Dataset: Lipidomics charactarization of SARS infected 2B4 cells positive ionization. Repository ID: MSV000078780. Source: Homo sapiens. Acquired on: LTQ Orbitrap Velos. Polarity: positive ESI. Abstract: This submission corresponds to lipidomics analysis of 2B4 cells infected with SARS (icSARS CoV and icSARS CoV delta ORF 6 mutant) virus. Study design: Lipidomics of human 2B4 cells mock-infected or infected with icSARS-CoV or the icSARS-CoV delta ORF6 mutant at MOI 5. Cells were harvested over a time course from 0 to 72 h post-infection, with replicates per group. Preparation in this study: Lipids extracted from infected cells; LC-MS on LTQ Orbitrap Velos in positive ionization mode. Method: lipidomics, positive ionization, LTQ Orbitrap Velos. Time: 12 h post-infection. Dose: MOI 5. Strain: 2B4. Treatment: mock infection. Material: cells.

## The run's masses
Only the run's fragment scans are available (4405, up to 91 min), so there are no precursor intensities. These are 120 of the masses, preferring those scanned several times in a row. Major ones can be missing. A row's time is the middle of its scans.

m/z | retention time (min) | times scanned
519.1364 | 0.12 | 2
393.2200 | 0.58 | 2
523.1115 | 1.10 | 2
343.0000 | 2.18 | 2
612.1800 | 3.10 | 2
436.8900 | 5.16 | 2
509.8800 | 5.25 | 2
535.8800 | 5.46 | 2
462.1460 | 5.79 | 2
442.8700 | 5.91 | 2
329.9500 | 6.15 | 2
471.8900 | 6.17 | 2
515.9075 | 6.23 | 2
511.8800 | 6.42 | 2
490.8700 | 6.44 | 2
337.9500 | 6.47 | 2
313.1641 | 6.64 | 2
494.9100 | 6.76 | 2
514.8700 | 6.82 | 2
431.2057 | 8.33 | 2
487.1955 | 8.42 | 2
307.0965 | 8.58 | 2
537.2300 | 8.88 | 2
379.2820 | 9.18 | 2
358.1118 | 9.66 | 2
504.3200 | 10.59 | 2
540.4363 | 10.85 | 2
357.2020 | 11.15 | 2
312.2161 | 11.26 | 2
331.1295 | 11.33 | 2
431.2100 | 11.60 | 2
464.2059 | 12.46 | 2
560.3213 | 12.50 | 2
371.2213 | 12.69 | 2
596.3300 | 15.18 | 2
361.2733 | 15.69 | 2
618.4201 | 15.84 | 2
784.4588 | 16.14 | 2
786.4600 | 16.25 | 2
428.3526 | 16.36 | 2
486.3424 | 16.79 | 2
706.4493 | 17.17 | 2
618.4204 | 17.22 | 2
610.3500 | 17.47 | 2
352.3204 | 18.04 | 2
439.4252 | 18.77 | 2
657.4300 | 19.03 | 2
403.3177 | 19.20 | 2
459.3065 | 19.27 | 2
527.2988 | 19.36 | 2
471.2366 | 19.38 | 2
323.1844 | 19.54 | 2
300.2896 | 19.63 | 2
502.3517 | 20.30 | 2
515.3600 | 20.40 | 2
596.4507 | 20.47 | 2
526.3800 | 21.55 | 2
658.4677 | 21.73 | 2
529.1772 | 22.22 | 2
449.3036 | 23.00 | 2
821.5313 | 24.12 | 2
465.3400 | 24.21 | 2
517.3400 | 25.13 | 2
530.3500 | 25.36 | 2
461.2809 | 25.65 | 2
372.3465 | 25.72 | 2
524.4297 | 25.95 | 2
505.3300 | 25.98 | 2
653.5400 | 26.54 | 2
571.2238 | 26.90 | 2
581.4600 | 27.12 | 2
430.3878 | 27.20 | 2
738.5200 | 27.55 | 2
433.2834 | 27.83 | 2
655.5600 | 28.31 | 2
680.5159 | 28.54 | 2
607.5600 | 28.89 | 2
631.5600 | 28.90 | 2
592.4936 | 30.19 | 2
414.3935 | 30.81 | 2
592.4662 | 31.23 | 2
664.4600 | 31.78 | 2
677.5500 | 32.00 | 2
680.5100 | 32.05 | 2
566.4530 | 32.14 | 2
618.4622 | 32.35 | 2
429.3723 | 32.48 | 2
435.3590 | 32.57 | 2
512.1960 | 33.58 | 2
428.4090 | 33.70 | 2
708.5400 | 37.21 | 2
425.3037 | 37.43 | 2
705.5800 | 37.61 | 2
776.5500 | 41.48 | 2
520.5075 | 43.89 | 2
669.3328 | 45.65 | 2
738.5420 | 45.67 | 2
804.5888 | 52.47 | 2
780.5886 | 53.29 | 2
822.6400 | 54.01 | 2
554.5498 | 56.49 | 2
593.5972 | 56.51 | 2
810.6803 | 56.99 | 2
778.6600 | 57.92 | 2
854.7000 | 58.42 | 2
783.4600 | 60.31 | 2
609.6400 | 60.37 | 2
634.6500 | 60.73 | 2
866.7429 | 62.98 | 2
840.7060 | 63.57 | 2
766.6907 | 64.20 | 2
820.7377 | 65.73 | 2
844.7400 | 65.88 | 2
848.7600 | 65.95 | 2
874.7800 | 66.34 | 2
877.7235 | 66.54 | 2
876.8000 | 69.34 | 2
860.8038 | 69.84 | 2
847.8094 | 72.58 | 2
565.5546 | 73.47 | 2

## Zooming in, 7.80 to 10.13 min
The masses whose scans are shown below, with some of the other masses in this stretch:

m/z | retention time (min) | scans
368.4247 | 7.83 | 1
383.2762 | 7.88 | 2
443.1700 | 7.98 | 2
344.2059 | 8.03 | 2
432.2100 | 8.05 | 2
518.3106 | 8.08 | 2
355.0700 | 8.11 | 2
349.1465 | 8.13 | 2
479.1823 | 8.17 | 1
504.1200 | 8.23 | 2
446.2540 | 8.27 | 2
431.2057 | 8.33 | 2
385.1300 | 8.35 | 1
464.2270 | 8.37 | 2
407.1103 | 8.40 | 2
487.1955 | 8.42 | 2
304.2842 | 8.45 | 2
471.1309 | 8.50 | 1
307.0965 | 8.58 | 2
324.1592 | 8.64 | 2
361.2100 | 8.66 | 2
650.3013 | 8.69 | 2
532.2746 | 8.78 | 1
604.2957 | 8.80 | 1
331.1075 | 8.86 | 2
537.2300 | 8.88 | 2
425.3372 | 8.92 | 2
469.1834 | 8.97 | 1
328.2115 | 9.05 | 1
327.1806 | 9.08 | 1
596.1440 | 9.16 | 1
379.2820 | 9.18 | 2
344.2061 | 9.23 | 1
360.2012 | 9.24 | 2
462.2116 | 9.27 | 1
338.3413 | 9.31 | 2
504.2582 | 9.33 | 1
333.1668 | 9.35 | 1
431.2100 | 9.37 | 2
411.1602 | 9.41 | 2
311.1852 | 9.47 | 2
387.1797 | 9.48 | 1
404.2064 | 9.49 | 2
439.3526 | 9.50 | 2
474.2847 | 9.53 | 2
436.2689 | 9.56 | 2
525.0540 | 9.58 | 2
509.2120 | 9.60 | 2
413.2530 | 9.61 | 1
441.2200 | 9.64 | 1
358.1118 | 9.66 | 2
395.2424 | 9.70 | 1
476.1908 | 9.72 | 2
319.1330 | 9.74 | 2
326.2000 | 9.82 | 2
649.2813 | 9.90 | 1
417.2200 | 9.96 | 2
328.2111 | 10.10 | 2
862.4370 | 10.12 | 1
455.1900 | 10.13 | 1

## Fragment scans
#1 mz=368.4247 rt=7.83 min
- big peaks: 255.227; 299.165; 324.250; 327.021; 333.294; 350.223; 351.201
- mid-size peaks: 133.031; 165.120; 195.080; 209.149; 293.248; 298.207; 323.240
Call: Ion formula probably C25H54N+. Much of the strong signal is not assigned to this ion.

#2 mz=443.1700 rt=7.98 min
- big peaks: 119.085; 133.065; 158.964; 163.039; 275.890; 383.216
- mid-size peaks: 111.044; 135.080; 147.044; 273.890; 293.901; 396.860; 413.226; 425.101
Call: Fragments with one fitting formula: 135.080 C9H11O+, 119.085 C9H11+, 111.044 C6H7O2+.

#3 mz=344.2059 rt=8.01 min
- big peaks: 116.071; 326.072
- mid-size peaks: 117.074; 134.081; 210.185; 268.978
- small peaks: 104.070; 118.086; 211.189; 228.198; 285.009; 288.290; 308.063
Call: Assigned product ions: 210.185 C13H24NO+, 134.081 C5H12NO3+, 116.071 C5H10NO2+. Ion formula probably C17H30NO6+. (p = 0.69)

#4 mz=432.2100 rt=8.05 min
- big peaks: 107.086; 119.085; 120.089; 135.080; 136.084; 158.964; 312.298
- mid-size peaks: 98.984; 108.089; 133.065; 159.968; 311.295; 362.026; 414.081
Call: Fragments with one fitting formula: 135.080 C9H11O+, 119.085 C9H11+, 107.086 C8H11+. Candidate ion formulas, none certain: C20H31N3NaO6+, score 0.12.

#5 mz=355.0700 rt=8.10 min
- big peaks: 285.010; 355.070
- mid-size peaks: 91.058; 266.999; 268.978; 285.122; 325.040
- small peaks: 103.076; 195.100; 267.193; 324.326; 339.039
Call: Likely siloxane background ion. (p = 0.95)

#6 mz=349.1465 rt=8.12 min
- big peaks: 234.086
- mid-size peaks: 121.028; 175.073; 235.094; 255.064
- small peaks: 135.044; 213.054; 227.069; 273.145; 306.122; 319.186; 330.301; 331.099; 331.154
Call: Candidate ion formulas, none certain: C13H26NaO9+, score 0.16.

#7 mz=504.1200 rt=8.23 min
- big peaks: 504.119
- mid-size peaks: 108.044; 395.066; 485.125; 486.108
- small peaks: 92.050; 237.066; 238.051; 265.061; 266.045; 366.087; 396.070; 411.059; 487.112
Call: Fragments with one fitting formula: 108.044 C6H6NO+, 92.050 C6H6N+.

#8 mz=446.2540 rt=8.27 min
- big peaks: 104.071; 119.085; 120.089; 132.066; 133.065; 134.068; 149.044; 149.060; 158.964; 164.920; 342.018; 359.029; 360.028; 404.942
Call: Fragments with one fitting formula: 149.044 C5H9O5+, 132.066 C5H10NO3+, 119.085 C9H11+, 104.071 C4H10NO2+.

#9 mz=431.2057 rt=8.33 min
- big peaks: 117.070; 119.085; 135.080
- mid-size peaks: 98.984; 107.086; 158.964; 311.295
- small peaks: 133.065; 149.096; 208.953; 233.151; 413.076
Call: Fragment formulas: 135.080 C9H11O+, 119.085 C9H11+, 117.070 C9H9+. Ion formula C24H31O7+; adduct and structure open. (p = 0.98)

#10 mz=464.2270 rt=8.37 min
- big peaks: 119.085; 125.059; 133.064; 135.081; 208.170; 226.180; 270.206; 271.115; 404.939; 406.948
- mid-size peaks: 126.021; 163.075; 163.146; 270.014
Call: Ion formula probably C24H34NO8+.

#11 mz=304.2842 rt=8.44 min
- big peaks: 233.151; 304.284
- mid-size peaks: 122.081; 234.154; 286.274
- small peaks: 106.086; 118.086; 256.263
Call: Neutral losses: H2O to 286.274. Ion formula C17H38NO3+; adduct and structure open. This scan alone may not settle the call.

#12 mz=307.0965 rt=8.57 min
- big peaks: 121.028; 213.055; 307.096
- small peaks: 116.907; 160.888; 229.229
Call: Likely formula C19H14O4 ([M+H]+, ion C19H15O4+). (p = 0.70).
Possible structures for C19H14O4 [M+H]+ (probability): 35% Cc1ccc2occ(C=CC(=O)c3ccccc3O)c(=O)c2c1; 65% none of these

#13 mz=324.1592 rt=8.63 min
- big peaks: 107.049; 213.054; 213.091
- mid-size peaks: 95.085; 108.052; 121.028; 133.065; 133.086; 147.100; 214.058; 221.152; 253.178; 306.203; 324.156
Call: Likely formula C20H18O3 ([M+NH4]+, ion C20H22NO3+). (p = 0.82)

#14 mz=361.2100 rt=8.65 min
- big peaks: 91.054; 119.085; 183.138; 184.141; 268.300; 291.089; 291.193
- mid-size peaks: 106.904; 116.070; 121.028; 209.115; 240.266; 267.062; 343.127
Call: Fragments with one fitting formula: 119.085 C9H11+, 116.070 C5H10NO2+, 91.054 C7H7+.

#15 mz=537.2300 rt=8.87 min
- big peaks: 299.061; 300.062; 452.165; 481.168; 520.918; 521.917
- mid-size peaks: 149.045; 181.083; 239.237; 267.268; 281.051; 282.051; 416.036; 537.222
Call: Neutral losses: C4H8 to 481.168.

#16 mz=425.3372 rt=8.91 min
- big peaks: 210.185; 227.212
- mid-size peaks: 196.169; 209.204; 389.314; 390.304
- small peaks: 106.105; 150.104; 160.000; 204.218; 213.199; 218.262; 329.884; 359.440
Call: Assigned ions: 227.212 C13H27N2O+, 210.185 C13H24NO+, 196.169 C12H22NO+. Ion formula C24H45N2O4+; adduct and structure open. (p = 0.91)

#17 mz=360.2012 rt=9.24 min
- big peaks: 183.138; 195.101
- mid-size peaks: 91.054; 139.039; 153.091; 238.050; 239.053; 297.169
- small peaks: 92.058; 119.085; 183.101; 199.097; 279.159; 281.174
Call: Fragments with one fitting formula: 139.039 C7H7O3+, 91.054 C7H7+. Candidate ion formulas, none certain: C17H30NO7+, score 0.73.

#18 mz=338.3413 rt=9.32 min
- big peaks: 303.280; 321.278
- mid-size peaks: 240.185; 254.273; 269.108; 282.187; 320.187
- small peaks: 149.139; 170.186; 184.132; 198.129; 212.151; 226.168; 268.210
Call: Ion formula C22H44NO+; adduct and structure open. This scan alone may not settle the call. Much of the strong signal is not assigned to this ion.

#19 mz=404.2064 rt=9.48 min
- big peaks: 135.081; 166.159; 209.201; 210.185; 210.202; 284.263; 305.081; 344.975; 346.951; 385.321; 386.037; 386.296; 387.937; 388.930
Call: Ion formula probably C22H30NO6+. This scan alone may not settle the call.

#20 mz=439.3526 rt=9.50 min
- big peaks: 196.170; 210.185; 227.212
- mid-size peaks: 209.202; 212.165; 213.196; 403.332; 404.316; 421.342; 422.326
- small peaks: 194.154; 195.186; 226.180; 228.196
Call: Ion formula C25H47N2O4+; adduct and structure open. (p = 0.94)

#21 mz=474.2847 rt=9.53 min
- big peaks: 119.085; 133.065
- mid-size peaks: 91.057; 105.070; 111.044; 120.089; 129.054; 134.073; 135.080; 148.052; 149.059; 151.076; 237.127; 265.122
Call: Fragments with one fitting formula: 151.076 C9H11O2+, 135.080 C9H11O+, 119.085 C9H11+, 111.044 C6H7O2+, 105.070 C8H9+.

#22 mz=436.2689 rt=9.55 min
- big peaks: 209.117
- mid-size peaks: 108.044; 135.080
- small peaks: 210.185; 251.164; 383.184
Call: Fragment formulas: 210.185 C13H24NO+, 209.117 C12H17O3+, 135.080 C9H11O+. Likely formula C24H34O6 ([M+NH4]+, ion C24H38NO6+). (p = 0.97).
Possible structures for C24H34O6 [M+NH4]+ (probability): 49% CC(C)OCC(O)COc1ccc(C(C)(C)c2ccc(OCC(O)CO)cc2)cc1; 51% none of these

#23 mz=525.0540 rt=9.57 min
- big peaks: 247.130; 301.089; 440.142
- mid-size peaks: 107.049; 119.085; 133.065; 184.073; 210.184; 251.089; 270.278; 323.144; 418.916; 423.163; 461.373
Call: Fragments with one fitting formula: 119.085 C9H11+, 107.049 C7H7O+.

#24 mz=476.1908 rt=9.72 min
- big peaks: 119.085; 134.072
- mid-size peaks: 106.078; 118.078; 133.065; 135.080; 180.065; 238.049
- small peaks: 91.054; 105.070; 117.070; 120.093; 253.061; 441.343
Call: Ion formula probably C24H30NO9+. This ion alone may not settle the call. (p = 0.55)

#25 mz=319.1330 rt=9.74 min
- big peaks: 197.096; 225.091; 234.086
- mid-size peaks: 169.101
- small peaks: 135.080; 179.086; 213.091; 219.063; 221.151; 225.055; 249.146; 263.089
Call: Likely formula C21H18O3 ([M+H]+, ion C21H19O3+).

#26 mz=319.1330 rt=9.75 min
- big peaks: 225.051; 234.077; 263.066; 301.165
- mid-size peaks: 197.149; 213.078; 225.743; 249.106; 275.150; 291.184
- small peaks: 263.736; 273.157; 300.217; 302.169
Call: Ion formula probably C21H19O3+. This scan alone may not settle the call. Much of the strong signal is not assigned to this ion.

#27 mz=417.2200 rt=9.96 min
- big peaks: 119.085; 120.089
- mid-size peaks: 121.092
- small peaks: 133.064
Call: Ion formula probably C23H33N2O3S+. This scan alone may not settle the call. (p = 0.75)

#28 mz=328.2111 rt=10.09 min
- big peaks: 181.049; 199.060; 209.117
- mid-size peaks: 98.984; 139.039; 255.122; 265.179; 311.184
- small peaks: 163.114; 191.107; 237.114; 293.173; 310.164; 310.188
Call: Likely formula C17H26O5 ([M+NH4]+, ion C17H30NO5+). (p = 0.85)

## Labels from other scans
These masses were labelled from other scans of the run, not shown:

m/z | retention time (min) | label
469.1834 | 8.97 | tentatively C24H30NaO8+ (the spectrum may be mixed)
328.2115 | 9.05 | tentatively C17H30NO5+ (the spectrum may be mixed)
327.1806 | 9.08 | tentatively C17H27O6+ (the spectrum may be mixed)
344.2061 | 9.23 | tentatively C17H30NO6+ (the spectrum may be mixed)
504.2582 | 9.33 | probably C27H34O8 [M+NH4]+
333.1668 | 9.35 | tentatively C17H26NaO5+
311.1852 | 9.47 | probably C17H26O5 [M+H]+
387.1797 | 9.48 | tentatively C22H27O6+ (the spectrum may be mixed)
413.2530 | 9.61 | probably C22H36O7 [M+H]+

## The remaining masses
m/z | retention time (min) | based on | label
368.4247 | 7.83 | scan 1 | tentatively C25H54N+ (the spectrum may be mixed)
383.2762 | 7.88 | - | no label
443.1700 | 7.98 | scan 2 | no label
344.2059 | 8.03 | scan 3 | tentatively C17H30NO6+
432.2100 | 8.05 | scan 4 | no label
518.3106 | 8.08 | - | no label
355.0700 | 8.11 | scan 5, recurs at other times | probably a siloxane background ion (perhaps background, or a peak's tail)
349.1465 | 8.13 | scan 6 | no label
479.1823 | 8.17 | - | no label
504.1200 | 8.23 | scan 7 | no label
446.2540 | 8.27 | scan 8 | no label
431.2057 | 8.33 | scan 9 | C24H31O7+
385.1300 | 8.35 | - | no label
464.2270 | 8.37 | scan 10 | tentatively C24H34NO8+
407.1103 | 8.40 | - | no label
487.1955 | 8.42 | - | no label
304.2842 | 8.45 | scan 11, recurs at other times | probably C17H38NO3+ (perhaps background, or a peak's tail)
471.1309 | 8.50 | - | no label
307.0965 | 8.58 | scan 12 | probably C19H14O4 [M+H]+
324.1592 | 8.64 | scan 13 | probably C20H18O3 [M+NH4]+
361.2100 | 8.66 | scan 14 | no label
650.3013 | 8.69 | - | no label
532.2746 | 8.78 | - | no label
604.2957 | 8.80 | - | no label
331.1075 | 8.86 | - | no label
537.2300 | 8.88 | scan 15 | no label
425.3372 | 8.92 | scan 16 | C24H45N2O4+
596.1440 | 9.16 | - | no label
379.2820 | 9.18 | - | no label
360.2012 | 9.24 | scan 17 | no label
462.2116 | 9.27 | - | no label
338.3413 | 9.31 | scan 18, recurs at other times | probably C22H44NO+ (the spectrum may be mixed) (perhaps background, or a peak's tail)
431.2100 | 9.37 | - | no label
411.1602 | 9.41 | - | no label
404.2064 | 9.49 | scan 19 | tentatively C22H30NO6+
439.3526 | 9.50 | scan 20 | C25H47N2O4+
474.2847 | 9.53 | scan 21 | no label
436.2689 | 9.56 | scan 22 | probably C24H34O6 [M+NH4]+
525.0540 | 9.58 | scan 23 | no label
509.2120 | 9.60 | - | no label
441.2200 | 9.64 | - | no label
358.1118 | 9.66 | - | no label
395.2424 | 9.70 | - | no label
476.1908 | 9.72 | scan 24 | tentatively C24H30NO9+
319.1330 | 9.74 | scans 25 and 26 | probably C21H18O3 [M+H]+
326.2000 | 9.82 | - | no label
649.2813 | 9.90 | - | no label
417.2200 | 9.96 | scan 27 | tentatively C23H33N2O3S+
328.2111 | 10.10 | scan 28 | probably C17H26O5 [M+NH4]+
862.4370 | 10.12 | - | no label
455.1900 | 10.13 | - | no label